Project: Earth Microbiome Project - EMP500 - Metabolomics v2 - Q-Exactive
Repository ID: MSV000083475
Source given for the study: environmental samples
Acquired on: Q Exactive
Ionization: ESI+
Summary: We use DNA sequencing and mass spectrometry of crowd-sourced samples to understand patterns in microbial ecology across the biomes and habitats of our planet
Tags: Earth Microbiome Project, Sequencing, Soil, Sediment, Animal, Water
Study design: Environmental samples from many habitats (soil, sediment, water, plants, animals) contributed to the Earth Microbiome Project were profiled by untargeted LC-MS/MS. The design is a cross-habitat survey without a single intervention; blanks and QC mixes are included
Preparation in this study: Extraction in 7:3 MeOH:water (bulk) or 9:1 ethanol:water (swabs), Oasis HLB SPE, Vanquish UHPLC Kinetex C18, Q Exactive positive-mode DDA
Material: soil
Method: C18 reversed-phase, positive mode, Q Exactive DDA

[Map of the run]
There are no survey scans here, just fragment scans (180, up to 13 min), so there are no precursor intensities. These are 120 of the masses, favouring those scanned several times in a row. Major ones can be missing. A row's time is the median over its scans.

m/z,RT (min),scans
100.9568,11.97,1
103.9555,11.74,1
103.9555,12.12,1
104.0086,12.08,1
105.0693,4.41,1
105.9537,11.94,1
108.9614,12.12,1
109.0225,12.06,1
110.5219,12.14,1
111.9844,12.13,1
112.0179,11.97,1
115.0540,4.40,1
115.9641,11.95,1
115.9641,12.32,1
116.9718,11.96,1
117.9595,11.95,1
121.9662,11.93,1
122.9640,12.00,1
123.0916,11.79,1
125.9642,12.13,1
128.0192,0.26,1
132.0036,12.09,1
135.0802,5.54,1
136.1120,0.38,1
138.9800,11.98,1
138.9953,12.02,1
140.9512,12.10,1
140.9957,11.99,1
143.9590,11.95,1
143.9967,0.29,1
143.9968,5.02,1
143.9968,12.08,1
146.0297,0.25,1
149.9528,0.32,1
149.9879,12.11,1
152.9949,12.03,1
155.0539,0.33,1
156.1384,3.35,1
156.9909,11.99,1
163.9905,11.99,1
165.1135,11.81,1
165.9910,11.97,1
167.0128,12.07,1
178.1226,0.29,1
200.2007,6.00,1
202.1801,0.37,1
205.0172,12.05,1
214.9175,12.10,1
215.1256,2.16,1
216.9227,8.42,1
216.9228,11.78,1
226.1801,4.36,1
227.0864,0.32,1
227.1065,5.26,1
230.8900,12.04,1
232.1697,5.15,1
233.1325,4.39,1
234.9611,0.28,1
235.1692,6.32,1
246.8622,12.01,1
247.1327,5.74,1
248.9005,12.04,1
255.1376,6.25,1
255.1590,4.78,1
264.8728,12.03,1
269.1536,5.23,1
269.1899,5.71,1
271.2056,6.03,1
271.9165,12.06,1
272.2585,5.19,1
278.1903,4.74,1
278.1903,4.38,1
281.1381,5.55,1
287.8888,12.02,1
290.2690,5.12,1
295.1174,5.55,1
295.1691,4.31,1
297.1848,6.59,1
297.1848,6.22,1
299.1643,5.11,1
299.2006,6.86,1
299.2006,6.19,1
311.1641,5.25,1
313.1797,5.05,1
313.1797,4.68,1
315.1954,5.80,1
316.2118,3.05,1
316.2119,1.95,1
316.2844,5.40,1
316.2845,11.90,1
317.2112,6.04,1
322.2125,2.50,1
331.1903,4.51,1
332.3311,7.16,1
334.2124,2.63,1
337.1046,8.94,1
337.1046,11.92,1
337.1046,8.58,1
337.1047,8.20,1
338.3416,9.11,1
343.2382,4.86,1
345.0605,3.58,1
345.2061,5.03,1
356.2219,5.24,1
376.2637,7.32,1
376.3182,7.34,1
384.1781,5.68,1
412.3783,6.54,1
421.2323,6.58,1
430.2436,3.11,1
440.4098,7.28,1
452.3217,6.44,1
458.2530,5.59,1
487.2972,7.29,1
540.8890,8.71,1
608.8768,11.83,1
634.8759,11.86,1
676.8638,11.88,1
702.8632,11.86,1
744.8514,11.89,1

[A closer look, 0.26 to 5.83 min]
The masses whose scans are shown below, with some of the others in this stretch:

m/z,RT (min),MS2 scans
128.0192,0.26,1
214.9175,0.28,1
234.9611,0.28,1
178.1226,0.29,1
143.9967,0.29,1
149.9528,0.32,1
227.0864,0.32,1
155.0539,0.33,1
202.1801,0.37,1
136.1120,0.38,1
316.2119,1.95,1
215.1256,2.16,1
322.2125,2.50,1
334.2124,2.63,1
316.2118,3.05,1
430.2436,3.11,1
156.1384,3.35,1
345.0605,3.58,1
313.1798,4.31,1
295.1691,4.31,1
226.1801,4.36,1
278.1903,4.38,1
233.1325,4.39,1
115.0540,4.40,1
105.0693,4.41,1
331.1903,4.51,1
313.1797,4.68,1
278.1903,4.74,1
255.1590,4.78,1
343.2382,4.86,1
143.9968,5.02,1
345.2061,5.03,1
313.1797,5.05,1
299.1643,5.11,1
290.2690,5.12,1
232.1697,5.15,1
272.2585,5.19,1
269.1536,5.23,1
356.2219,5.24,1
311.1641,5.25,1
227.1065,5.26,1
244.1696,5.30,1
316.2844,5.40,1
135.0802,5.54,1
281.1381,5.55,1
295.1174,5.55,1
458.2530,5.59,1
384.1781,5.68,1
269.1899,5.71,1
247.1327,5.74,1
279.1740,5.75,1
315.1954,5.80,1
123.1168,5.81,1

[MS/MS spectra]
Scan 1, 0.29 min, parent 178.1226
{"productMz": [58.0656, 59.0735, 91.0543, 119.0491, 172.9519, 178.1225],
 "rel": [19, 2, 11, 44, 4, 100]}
Composition C11H16NO+; not identified further. Confidence 1.00. Likely class: Benzene and substituted derivatives.
Peak formulas, by exact mass: 58.0656 C3H8N+ | 91.0543 C7H7+ loss of C4H9NO | 119.0491 C8H7O+ loss of C3H9N | 178.1225 C11H16NO+ (precursor)
Structure candidates for C11H16NO [M]+, most likely first: (3-formylphenyl)methyl-trimethylazanium, C[N+](C)(C)Cc1cccc(C=O)c1 34% | (2-formylphenyl)methyl-trimethylazanium, C[N+](C)(C)Cc1ccccc1C=O 27% | trimethyl(phenacyl)azanium, C[N+](C)(C)CC(=O)c1ccccc1 16% | (4-formylphenyl)methyl-trimethylazanium, C[N+](C)(C)Cc1ccc(C=O)cc1 4% | something else 19%

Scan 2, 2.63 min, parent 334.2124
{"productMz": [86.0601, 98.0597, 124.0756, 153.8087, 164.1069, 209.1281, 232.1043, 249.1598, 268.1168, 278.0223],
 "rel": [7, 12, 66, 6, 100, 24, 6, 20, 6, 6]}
Ion C18H28N3O3+, likely [M+H]+ of C18H27N3O3; structure open. Confidence 0.92.
Peak formulas, by exact mass: 86.0601 C4H8NO+ | 98.0597 C5H8NO+ | 124.0756 C7H10NO+ | 164.1069 C10H14NO+ | 209.1281 C11H17N2O2+ | 249.1598 C14H21N2O2+ loss of C4H7NO
Structure candidates for C18H27N3O3 [M+H]+, most likely first: O=C1CCCN1C=CCC(CCN1CCCC1=O)N1CCCC1=O (in silico) 7% | O=C1CCCN1C1CC(N2CCCC2=O)CC(N2CCCC2=O)C1 (in silico) 3% | something else 90%

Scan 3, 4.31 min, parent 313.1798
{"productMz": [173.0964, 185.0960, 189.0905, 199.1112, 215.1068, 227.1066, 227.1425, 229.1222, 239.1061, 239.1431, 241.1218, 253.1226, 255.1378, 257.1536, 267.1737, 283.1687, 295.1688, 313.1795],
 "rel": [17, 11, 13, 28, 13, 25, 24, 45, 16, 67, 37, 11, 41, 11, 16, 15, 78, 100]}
Composition C20H25O3+; not identified further. Confidence 0.99.
Peak formulas, by exact mass: 173.0964 C12H13O+ | 185.0960 C13H13O+ | 189.0905 C12H13O2+ | 199.1112 C14H15O+ | 215.1068 C14H15O2+ loss of C6H10O | 227.1066 C15H15O2+ loss of C5H10O | 227.1425 C16H19O+ loss of C4H6O2 | 229.1222 C15H17O2+ loss of C5H8O | 239.1061 C16H15O2+ loss of C4H10O | 239.1431 C17H19O+ loss of C3H6O2 | 241.1218 C16H17O2+ loss of C4H8O | 253.1226 C17H17O2+ loss of C3H8O | 255.1378 C17H19O2+ loss of C3H6O | 257.1536 C17H21O2+ loss of C3H4O | 267.1737 C19H23O+ loss of CH2O2 | 283.1687 C19H23O2+ loss of CH2O | 295.1688 C20H23O2+ loss of H2O | 313.1795 C20H25O3+ (precursor)

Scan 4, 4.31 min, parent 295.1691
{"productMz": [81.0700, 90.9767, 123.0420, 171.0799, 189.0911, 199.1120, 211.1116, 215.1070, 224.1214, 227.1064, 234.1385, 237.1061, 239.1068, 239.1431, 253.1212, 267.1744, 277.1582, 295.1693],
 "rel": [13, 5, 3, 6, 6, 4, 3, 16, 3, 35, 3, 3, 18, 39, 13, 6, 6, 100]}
Composition C20H23O2+; not identified further. Confidence 1.00.
Peak formulas, by exact mass: 81.0700 C6H9+ | 171.0799 C12H11O+ | 189.0911 C12H13O2+ | 199.1120 C14H15O+ loss of C6H8O | 211.1116 C15H15O+ loss of C5H8O | 215.1070 C14H15O2+ loss of C6H8 | 227.1064 C15H15O2+ loss of C5H8 | 239.1068 C16H15O2+ loss of C4H8 | 239.1431 C17H19O+ loss of C3H4O | 267.1744 C19H23O+ loss of CO | 277.1582 C20H21O+ loss of H2O | 295.1693 C20H23O2+ (precursor)

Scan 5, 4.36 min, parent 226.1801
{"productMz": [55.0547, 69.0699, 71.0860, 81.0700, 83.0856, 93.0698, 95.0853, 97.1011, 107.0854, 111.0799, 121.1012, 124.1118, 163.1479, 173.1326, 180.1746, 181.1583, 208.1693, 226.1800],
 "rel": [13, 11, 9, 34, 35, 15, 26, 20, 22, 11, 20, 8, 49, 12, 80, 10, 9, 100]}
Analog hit: FA 13:1;O2 | [M+H-H2O]+ | delta -0.9840 | +HN -O. Ion formula C13H24NO2+. Likely change: O replaced by NH (such as acid to amide). Treat the relationship as a lead only.
Peak formulas, by exact mass: 55.0547 C4H7+ | 69.0699 C5H9+ | 71.0860 C5H11+ | 81.0700 C6H9+ | 83.0856 C6H11+ | 93.0698 C7H9+ | 95.0853 C7H11+ | 97.1011 C7H13+ | 107.0854 C8H11+ | 111.0799 C7H11O+ | 121.1012 C9H13+ | 124.1118 C8H14N+ | 163.1479 C12H19+ loss of CH5NO2 | 180.1746 C12H22N+ loss of CH2O2 | 181.1583 C12H21O+ loss of CH3NO | 226.1800 C13H24NO2+ (precursor)

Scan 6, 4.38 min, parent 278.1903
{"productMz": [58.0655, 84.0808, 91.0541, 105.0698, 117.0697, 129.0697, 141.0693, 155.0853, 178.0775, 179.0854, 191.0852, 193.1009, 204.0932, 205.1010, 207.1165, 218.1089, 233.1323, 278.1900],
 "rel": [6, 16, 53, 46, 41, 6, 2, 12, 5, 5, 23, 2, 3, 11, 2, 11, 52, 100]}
[M+H]+, C20H23N, c12ccccc1CCc1ccccc1C2=CCCN(C)C, Amitriptyline [level 2].
Peak formulas, by exact mass: 58.0655 C3H8N+ dimethyliminium | 84.0808 C5H10N+ | 91.0541 C7H7+ benzyl/tropylium | 105.0698 C8H9+ | 117.0697 C9H9+ | 129.0697 C10H9+ | 141.0693 C11H9+ | 155.0853 C12H11+ | 179.0854 C14H11+ loss of C6H13N | 191.0852 C15H11+ loss of C5H13N | 193.1009 C15H13+ loss of C5H11N | 205.1010 C16H13+ (*C=C1c2ccccc2CCc2ccccc21) | 207.1165 C16H15+ (*C=C1c2ccccc2CCc2ccccc21) | 218.1089 C17H14+• | 233.1323 C18H17+ loss of C2H7N | 278.1900 C20H24N+ (precursor)

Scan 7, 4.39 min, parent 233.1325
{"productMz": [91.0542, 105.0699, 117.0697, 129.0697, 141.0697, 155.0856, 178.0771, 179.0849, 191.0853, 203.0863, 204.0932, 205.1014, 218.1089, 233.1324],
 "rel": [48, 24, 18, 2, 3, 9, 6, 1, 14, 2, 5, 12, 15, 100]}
Composition C18H17+; not identified further. Confidence 1.00.
Peak formulas, by exact mass: 91.0542 C7H7+ | 105.0699 C8H9+ | 117.0697 C9H9+ | 141.0697 C11H9+ loss of C7H8 | 155.0856 C12H11+ loss of C6H6 | 178.0771 C14H10+• | 191.0853 C15H11+ loss of C3H6 | 203.0863 C16H11+ loss of C2H6 | 204.0932 C16H12+• | 205.1014 C16H13+ loss of C2H4 | 218.1089 C17H14+• | 233.1324 C18H17+ (precursor)

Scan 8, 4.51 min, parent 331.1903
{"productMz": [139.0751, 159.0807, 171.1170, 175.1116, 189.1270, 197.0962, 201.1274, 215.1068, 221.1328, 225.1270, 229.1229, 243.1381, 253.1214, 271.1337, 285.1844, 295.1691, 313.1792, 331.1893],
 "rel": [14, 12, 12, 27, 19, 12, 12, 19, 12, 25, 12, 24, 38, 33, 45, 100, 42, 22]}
Composition C20H27O4+; not identified further. Confidence 0.99.
Peak formulas, by exact mass: 139.0751 C8H11O2+ | 159.0807 C11H11O+ | 171.1170 C13H15+ | 175.1116 C12H15O+ | 189.1270 C13H17O+ | 197.0962 C14H13O+ | 201.1274 C14H17O+ | 215.1068 C14H15O2+ | 221.1328 C17H17+ | 225.1270 C16H17O+ | 229.1229 C15H17O2+ | 243.1381 C16H19O2+ loss of C4H8O2 | 253.1214 C17H17O2+ | 271.1337 C17H19O3+ loss of C3H8O | 285.1844 C19H25O2+ loss of CH2O2 | 295.1691 C20H23O2+ loss of 2 H2O | 313.1792 C20H25O3+ loss of H2O | 331.1893 C20H27O4+ (precursor)

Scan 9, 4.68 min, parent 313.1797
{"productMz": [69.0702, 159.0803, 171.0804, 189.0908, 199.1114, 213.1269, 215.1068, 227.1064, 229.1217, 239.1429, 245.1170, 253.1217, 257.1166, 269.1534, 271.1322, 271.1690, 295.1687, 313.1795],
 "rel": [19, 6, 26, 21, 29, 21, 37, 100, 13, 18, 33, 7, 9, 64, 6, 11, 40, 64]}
Composition C20H25O3+; not identified further. Confidence 1.00.
Peak formulas, by exact mass: 69.0702 C5H9+ | 159.0803 C11H11O+ | 171.0804 C12H11O+ | 189.0908 C12H13O2+ | 199.1114 C14H15O+ | 213.1269 C15H17O+ | 215.1068 C14H15O2+ loss of C6H10O | 227.1064 C15H15O2+ loss of C5H10O | 229.1217 C15H17O2+ loss of C5H8O | 239.1429 C17H19O+ loss of C3H6O2 | 245.1170 C15H17O3+ loss of C5H8 | 253.1217 C17H17O2+ loss of C3H8O | 257.1166 C16H17O3+ loss of C4H8 | 269.1534 C18H21O2+ loss of C2H4O | 271.1322 C17H19O3+ loss of C3H6 | 271.1690 C18H23O2+ loss of C2H2O | 295.1687 C20H23O2+ loss of H2O | 313.1795 C20H25O3+ (precursor)

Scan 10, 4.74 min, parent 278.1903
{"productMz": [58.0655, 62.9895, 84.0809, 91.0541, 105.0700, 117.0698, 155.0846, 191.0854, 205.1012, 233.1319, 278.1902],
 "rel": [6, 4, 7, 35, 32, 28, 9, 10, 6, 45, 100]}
Amitriptyline, C20H23N, [M+H]+, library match (level 2). SMILES CN(C)CCC=C1c2ccccc2CCc2ccccc21.
Peak formulas, by exact mass: 58.0655 C3H8N+ dimethyliminium | 84.0809 C5H10N+ | 91.0541 C7H7+ benzyl/tropylium | 105.0700 C8H9+ | 117.0698 C9H9+ | 155.0846 C12H11+ | 191.0854 C15H11+ loss of C5H13N | 233.1319 C18H17+ loss of C2H7N | 278.1902 C20H24N+ (precursor)

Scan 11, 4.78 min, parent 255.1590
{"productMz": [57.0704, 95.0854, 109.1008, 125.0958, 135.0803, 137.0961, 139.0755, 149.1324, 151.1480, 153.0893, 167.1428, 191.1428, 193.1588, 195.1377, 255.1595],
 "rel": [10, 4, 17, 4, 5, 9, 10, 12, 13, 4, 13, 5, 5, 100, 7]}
Composition C14H23O4+; not identified further. Confidence 0.99.
Peak formulas, by exact mass: 57.0704 C4H9+ | 95.0854 C7H11+ | 109.1008 C8H13+ | 135.0803 C9H11O+ | 137.0961 C9H13O+ | 139.0755 C8H11O2+ | 149.1324 C11H17+ | 151.1480 C11H19+ | 167.1428 C11H19O+ loss of C3H4O3 | 191.1428 C13H19O+ loss of CH2O2 + H2O | 193.1588 C13H21O+ loss of CH2O3 | 195.1377 C12H19O2+ loss of C2H4O2 | 255.1595 C14H23O4+ (precursor)

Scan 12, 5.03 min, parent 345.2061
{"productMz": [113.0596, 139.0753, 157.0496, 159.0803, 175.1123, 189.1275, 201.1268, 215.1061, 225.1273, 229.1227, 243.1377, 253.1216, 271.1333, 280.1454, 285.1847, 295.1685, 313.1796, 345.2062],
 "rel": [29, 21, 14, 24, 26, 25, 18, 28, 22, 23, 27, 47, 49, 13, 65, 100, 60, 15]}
Composition C21H29O4+; not identified further. Confidence 1.00.
Peak formulas, by exact mass: 113.0596 C6H9O2+ | 139.0753 C8H11O2+ | 157.0496 C7H9O4+ | 159.0803 C11H11O+ | 175.1123 C12H15O+ | 189.1275 C13H17O+ | 201.1268 C14H17O+ | 215.1061 C14H15O2+ | 225.1273 C16H17O+ | 229.1227 C15H17O2+ | 243.1377 C16H19O2+ | 271.1333 C17H19O3+ loss of C4H10O | 280.1454 C19H20O2+• | 285.1847 C19H25O2+ loss of C2H4O2 | 295.1685 C20H23O2+ | 313.1796 C20H25O3+ loss of CH4O | 345.2062 C21H29O4+ (precursor)

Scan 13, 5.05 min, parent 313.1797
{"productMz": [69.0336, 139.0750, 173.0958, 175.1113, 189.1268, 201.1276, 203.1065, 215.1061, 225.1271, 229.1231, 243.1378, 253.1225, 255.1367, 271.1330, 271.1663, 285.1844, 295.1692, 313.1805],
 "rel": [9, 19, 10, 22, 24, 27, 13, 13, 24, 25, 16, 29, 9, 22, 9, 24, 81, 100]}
Composition C20H25O3+; not identified further. Confidence 1.00.
Peak formulas, by exact mass: 69.0336 C4H5O+ | 139.0750 C8H11O2+ | 173.0958 C12H13O+ | 175.1113 C12H15O+ | 189.1268 C13H17O+ | 201.1276 C14H17O+ | 203.1065 C13H15O2+ | 215.1061 C14H15O2+ loss of C6H10O | 225.1271 C16H17O+ loss of C4H8O2 | 229.1231 C15H17O2+ loss of C5H8O | 243.1378 C16H19O2+ loss of C4H6O | 253.1225 C17H17O2+ loss of C3H8O | 271.1330 C17H19O3+ loss of C3H6 | 285.1844 C19H25O2+ loss of CO | 295.1692 C20H23O2+ loss of H2O | 313.1805 C20H25O3+ (precursor)

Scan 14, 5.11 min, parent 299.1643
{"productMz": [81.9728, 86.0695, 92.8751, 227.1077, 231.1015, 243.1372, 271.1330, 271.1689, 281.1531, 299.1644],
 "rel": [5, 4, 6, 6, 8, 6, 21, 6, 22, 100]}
Composition C19H23O3+; not identified further. Confidence 0.99.
Peak formulas, by exact mass: 231.1015 C14H15O3+ loss of C5H8 | 243.1372 C16H19O2+ loss of C3H4O | 271.1330 C17H19O3+ loss of C2H4 | 271.1689 C18H23O2+ loss of CO | 281.1531 C19H21O2+ loss of H2O | 299.1644 C19H23O3+ (precursor)
Structure candidates for C19H22O3 [M+H]+, most likely first: CC(C)C1=C(O)c2cc3c(cc2C(=O)C1=O)CCCC3(C)C 32% | CC(C)C1=C(O)C(=O)c2ccc3c(c2C1=O)CCCC3(C)C 4% | something else 64%

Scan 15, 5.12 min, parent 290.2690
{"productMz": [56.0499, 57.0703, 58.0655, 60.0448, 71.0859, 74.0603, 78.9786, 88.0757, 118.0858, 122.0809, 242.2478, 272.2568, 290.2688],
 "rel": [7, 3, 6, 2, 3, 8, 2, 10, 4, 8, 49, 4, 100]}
Ion C16H36NO3+, likely [M+H]+ of C16H35NO3; structure open. Confidence 0.90. Likely class: Organonitrogen compounds.
Peak formulas, by exact mass: 56.0499 C3H6N+ | 57.0703 C4H9+ | 58.0655 C3H8N+ | 71.0859 C5H11+ | 74.0603 C3H8NO+ | 88.0757 C4H10NO+ | 118.0858 C5H12NO2+ | 122.0809 C4H12NO3+ | 242.2478 C15H32NO+ loss of CH4O2 | 290.2688 C16H36NO3+ (precursor)
Structure candidates for C16H35NO3 [M+H]+, most likely first: N,N-bis(2-hydroxyethyl)dodecan-1-amine oxide, CCCCCCCCCCCC[N+]([O-])(CCO)CCO 49% | something else 51%

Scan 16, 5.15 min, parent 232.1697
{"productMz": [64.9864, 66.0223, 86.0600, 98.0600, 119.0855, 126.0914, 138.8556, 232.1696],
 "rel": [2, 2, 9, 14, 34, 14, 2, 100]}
Ion C15H22NO+, likely [M+H]+ of C15H21NO; structure open. Confidence 0.96.
Peak formulas, by exact mass: 86.0600 C4H8NO+ | 98.0600 C5H8NO+ | 119.0855 C9H11+ | 126.0914 C7H12NO+ | 232.1696 C15H22NO+ (precursor)

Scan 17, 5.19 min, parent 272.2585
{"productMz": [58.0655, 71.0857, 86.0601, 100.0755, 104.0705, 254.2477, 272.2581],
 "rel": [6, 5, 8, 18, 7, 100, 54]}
Ion C16H34NO2+, likely [M+H]+ of C16H33NO2; structure open. Confidence 0.80.
Peak formulas, by exact mass: 58.0655 C3H8N+ | 71.0857 C5H11+ | 86.0601 C4H8NO+ | 100.0755 C5H10NO+ | 104.0705 C4H10NO2+ | 254.2477 C16H32NO+ loss of H2O | 272.2581 C16H34NO2+ (precursor)
Structure candidates for C16H33NO2 [M+H]+, most likely first: CCCCCCCCCCCCN1CCOC(O)C1 (in silico) 11% | something else 89%

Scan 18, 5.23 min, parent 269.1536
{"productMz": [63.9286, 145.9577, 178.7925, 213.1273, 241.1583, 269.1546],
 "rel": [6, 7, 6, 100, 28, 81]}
Composition C18H21O2+; not identified further. Confidence 0.96.
Peak formulas, by exact mass: 213.1273 C15H17O+ loss of C3H4O | 241.1583 C17H21O+ loss of CO | 269.1546 C18H21O2+ (precursor)
Structure candidates for C18H20O2 [M+H]+, most likely first: O=C1C2C3=C(CCCC3)C1C13CCCCC1=CC(=O)C23 23% | something else 77%

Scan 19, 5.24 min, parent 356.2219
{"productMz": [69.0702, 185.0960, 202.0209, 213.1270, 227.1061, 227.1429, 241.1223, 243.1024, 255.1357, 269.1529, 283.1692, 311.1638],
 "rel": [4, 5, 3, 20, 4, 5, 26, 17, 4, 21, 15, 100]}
Ion formula probably C22H30NO3+. Confidence 0.83.
Peak formulas, by exact mass: 69.0702 C5H9+ | 185.0960 C13H13O+ | 213.1270 C15H17O+ | 227.1061 C15H15O2+ | 227.1429 C16H19O+ | 241.1223 C16H17O2+ | 243.1024 C15H15O3+ | 269.1529 C18H21O2+ loss of C4H9NO | 283.1692 C19H23O2+ loss of C3H7NO | 311.1638 C20H23O3+ loss of C2H7N

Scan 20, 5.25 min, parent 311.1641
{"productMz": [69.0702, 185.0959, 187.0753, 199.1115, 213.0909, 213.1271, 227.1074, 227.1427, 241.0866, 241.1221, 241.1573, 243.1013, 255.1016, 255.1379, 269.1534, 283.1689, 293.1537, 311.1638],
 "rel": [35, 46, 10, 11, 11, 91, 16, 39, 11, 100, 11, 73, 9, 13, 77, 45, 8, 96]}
Composition C20H23O3+; not identified further. Confidence 0.99.
Peak formulas, by exact mass: 69.0702 C5H9+ | 185.0959 C13H13O+ | 187.0753 C12H11O2+ | 199.1115 C14H15O+ | 213.0909 C14H13O2+ loss of C6H10O | 213.1271 C15H17O+ loss of C5H6O2 | 227.1074 C15H15O2+ loss of C5H8O | 227.1427 C16H19O+ loss of C4H4O2 | 241.0866 C15H13O3+ loss of C5H10 | 241.1221 C16H17O2+ loss of C4H6O | 243.1013 C15H15O3+ loss of C5H8 | 255.1016 C16H15O3+ loss of C4H8 | 255.1379 C17H19O2+ loss of C3H4O | 269.1534 C18H21O2+ loss of C2H2O | 283.1689 C19H23O2+ loss of CO | 293.1537 C20H21O2+ loss of H2O | 311.1638 C20H23O3+ (precursor)

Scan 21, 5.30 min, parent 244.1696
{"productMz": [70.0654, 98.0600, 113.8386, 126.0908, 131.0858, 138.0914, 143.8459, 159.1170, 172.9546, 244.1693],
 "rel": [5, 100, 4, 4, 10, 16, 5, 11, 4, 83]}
Ion formula probably C16H22NO+. Confidence 0.88.
Peak formulas, by exact mass: 70.0654 C4H8N+ | 98.0600 C5H8NO+ | 126.0908 C7H12NO+ | 131.0858 C10H11+ | 138.0914 C8H12NO+ | 159.1170 C12H15+ loss of C4H7NO | 244.1693 C16H22NO+ (precursor)

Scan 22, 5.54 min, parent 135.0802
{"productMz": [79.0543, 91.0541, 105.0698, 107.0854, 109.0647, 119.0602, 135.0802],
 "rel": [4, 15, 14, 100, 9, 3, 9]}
Composition C9H11O+; not identified further. Confidence 1.00. Likely class: Benzene and substituted derivatives.
Peak formulas, by exact mass: 79.0543 C6H7+ loss of C3H4O | 91.0541 C7H7+ loss of C2H4O | 105.0698 C8H9+ loss of CH2O | 107.0854 C8H11+ loss of CO | 109.0647 C7H9O+ loss of C2H2 | 135.0802 C9H11O+ (precursor)

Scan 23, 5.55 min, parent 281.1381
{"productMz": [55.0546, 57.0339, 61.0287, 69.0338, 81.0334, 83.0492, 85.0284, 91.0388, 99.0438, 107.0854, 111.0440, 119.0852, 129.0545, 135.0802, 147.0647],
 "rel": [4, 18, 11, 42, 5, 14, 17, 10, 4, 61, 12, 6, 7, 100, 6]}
Composition C15H21O5+; not identified further. Confidence 1.00.
Peak formulas, by exact mass: 57.0339 C3H5O+ | 61.0287 C2H5O2+ | 69.0338 C4H5O+ | 81.0334 C5H5O+ | 83.0492 C5H7O+ | 85.0284 C4H5O2+ | 91.0388 C3H7O3+ | 107.0854 C8H11+ | 111.0440 C6H7O2+ | 119.0852 C9H11+ | 129.0545 C6H9O3+ | 135.0802 C9H11O+ | 147.0647 C6H11O4+
Structure candidates for C15H22O6 [M+H-H2O]+, most likely first: Cc1ccc(C2OC(CO)C(O)C(C(O)CO)O2)cc1C 27% | Cc1ccc(C2OCC(O)C(C(O)C(O)CO)O2)cc1C 9% | Cc1ccc(C2OCC(O)C(C(O)C(O)CO)O2)c(C)c1 7% | something else 57%

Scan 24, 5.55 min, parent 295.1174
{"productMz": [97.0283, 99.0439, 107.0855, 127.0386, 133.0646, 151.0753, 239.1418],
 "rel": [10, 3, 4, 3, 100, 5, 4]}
Composition C15H19O6+; not identified further. Confidence 1.00.
Peak formulas, by exact mass: 97.0283 C5H5O2+ | 133.0646 C9H9O+ | 151.0753 C9H11O2+

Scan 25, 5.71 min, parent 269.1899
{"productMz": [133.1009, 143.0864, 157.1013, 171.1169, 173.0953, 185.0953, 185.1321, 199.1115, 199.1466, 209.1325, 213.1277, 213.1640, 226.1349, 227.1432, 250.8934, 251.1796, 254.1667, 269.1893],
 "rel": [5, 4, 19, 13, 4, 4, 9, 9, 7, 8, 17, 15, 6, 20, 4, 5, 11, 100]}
Composition C19H25O+; not identified further. Confidence 1.00.
Peak formulas, by exact mass: 133.1009 C10H13+ | 143.0864 C11H11+ | 157.1013 C12H13+ | 171.1169 C13H15+ loss of C6H10O | 173.0953 C12H13O+ loss of C7H12 | 185.0953 C13H13O+ loss of C6H12 | 185.1321 C14H17+ loss of C5H8O | 199.1115 C14H15O+ loss of C5H10 | 209.1325 C16H17+ loss of C3H8O | 213.1277 C15H17O+ loss of C4H8 | 213.1640 C16H21+ loss of C3H4O | 226.1349 C16H18O+• | 227.1432 C16H19O+ loss of C3H6 | 251.1796 C19H23+ loss of H2O | 254.1667 C18H22O+• | 269.1893 C19H25O+ (precursor)

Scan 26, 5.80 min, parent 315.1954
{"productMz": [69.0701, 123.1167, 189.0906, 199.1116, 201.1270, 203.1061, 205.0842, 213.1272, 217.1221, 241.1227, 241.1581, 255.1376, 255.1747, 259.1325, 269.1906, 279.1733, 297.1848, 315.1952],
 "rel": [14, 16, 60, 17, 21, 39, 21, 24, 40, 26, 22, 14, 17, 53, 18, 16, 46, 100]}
Composition C20H27O3+; not identified further. Confidence 1.00.
Peak formulas, by exact mass: 69.0701 C5H9+ | 123.1167 C9H15+ | 189.0906 C12H13O2+ | 199.1116 C14H15O+ | 201.1270 C14H17O+ | 203.1061 C13H15O2+ | 213.1272 C15H17O+ | 217.1221 C14H17O2+ loss of C6H10O | 241.1227 C16H17O2+ loss of C4H10O | 241.1581 C17H21O+ loss of C3H6O2 | 255.1376 C17H19O2+ loss of C3H8O | 255.1747 C18H23O+ loss of C2H4O2 | 259.1325 C16H19O3+ loss of C4H8 | 269.1906 C19H25O+ loss of CH2O2 | 279.1733 C20H23O+ loss of 2 H2O | 297.1848 C20H25O2+ loss of H2O | 315.1952 C20H27O3+ (precursor)

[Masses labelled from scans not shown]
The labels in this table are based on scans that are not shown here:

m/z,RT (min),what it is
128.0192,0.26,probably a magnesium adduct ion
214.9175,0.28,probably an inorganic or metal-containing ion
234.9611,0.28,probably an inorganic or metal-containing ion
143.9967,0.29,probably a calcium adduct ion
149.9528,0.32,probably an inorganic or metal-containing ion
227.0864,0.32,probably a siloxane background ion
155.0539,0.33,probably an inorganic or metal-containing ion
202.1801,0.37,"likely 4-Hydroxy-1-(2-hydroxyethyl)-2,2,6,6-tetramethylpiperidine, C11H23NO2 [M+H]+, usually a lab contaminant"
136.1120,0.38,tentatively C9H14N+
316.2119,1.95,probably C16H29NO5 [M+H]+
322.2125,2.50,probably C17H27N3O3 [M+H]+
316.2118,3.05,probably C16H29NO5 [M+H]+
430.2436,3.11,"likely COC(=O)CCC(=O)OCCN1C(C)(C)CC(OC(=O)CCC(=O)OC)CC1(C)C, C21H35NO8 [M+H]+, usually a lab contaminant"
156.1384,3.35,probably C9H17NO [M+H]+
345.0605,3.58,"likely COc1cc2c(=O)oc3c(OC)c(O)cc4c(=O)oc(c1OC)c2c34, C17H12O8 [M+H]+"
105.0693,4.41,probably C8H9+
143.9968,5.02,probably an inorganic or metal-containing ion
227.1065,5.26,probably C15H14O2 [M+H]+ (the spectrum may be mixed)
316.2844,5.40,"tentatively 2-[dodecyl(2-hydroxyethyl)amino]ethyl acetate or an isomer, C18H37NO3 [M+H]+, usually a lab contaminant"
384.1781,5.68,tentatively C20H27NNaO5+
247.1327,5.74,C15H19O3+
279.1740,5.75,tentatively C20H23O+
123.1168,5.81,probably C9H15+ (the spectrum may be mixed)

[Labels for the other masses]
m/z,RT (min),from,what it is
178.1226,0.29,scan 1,C11H16NO+
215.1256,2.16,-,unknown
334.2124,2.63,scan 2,probably C18H27N3O3 [M+H]+
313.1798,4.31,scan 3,C20H25O3+
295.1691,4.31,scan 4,C20H23O2+
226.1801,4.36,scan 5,C13H24NO2+
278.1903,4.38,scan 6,"putatively Amitriptyline, C20H23N [M+H]+"
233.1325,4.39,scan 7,C18H17+
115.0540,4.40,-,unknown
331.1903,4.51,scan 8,C20H27O4+
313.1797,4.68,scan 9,C20H25O3+
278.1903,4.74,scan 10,"putatively Amitriptyline, C20H23N [M+H]+"
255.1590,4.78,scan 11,C14H23O4+
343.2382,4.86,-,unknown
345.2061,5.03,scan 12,C21H29O4+
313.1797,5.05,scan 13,C20H25O3+
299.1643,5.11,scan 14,C19H23O3+
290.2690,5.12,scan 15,probably C16H35NO3 [M+H]+
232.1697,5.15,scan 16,probably C15H21NO [M+H]+
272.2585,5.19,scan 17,probably C16H33NO2 [M+H]+
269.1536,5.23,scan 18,C18H21O2+
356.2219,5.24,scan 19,tentatively C22H30NO3+
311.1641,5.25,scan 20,C20H23O3+
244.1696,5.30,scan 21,tentatively C16H22NO+
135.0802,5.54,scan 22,C9H11O+
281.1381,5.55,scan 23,C15H21O5+
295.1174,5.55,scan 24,C15H19O6+
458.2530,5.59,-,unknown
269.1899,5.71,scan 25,C19H25O+
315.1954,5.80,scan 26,C20H27O3+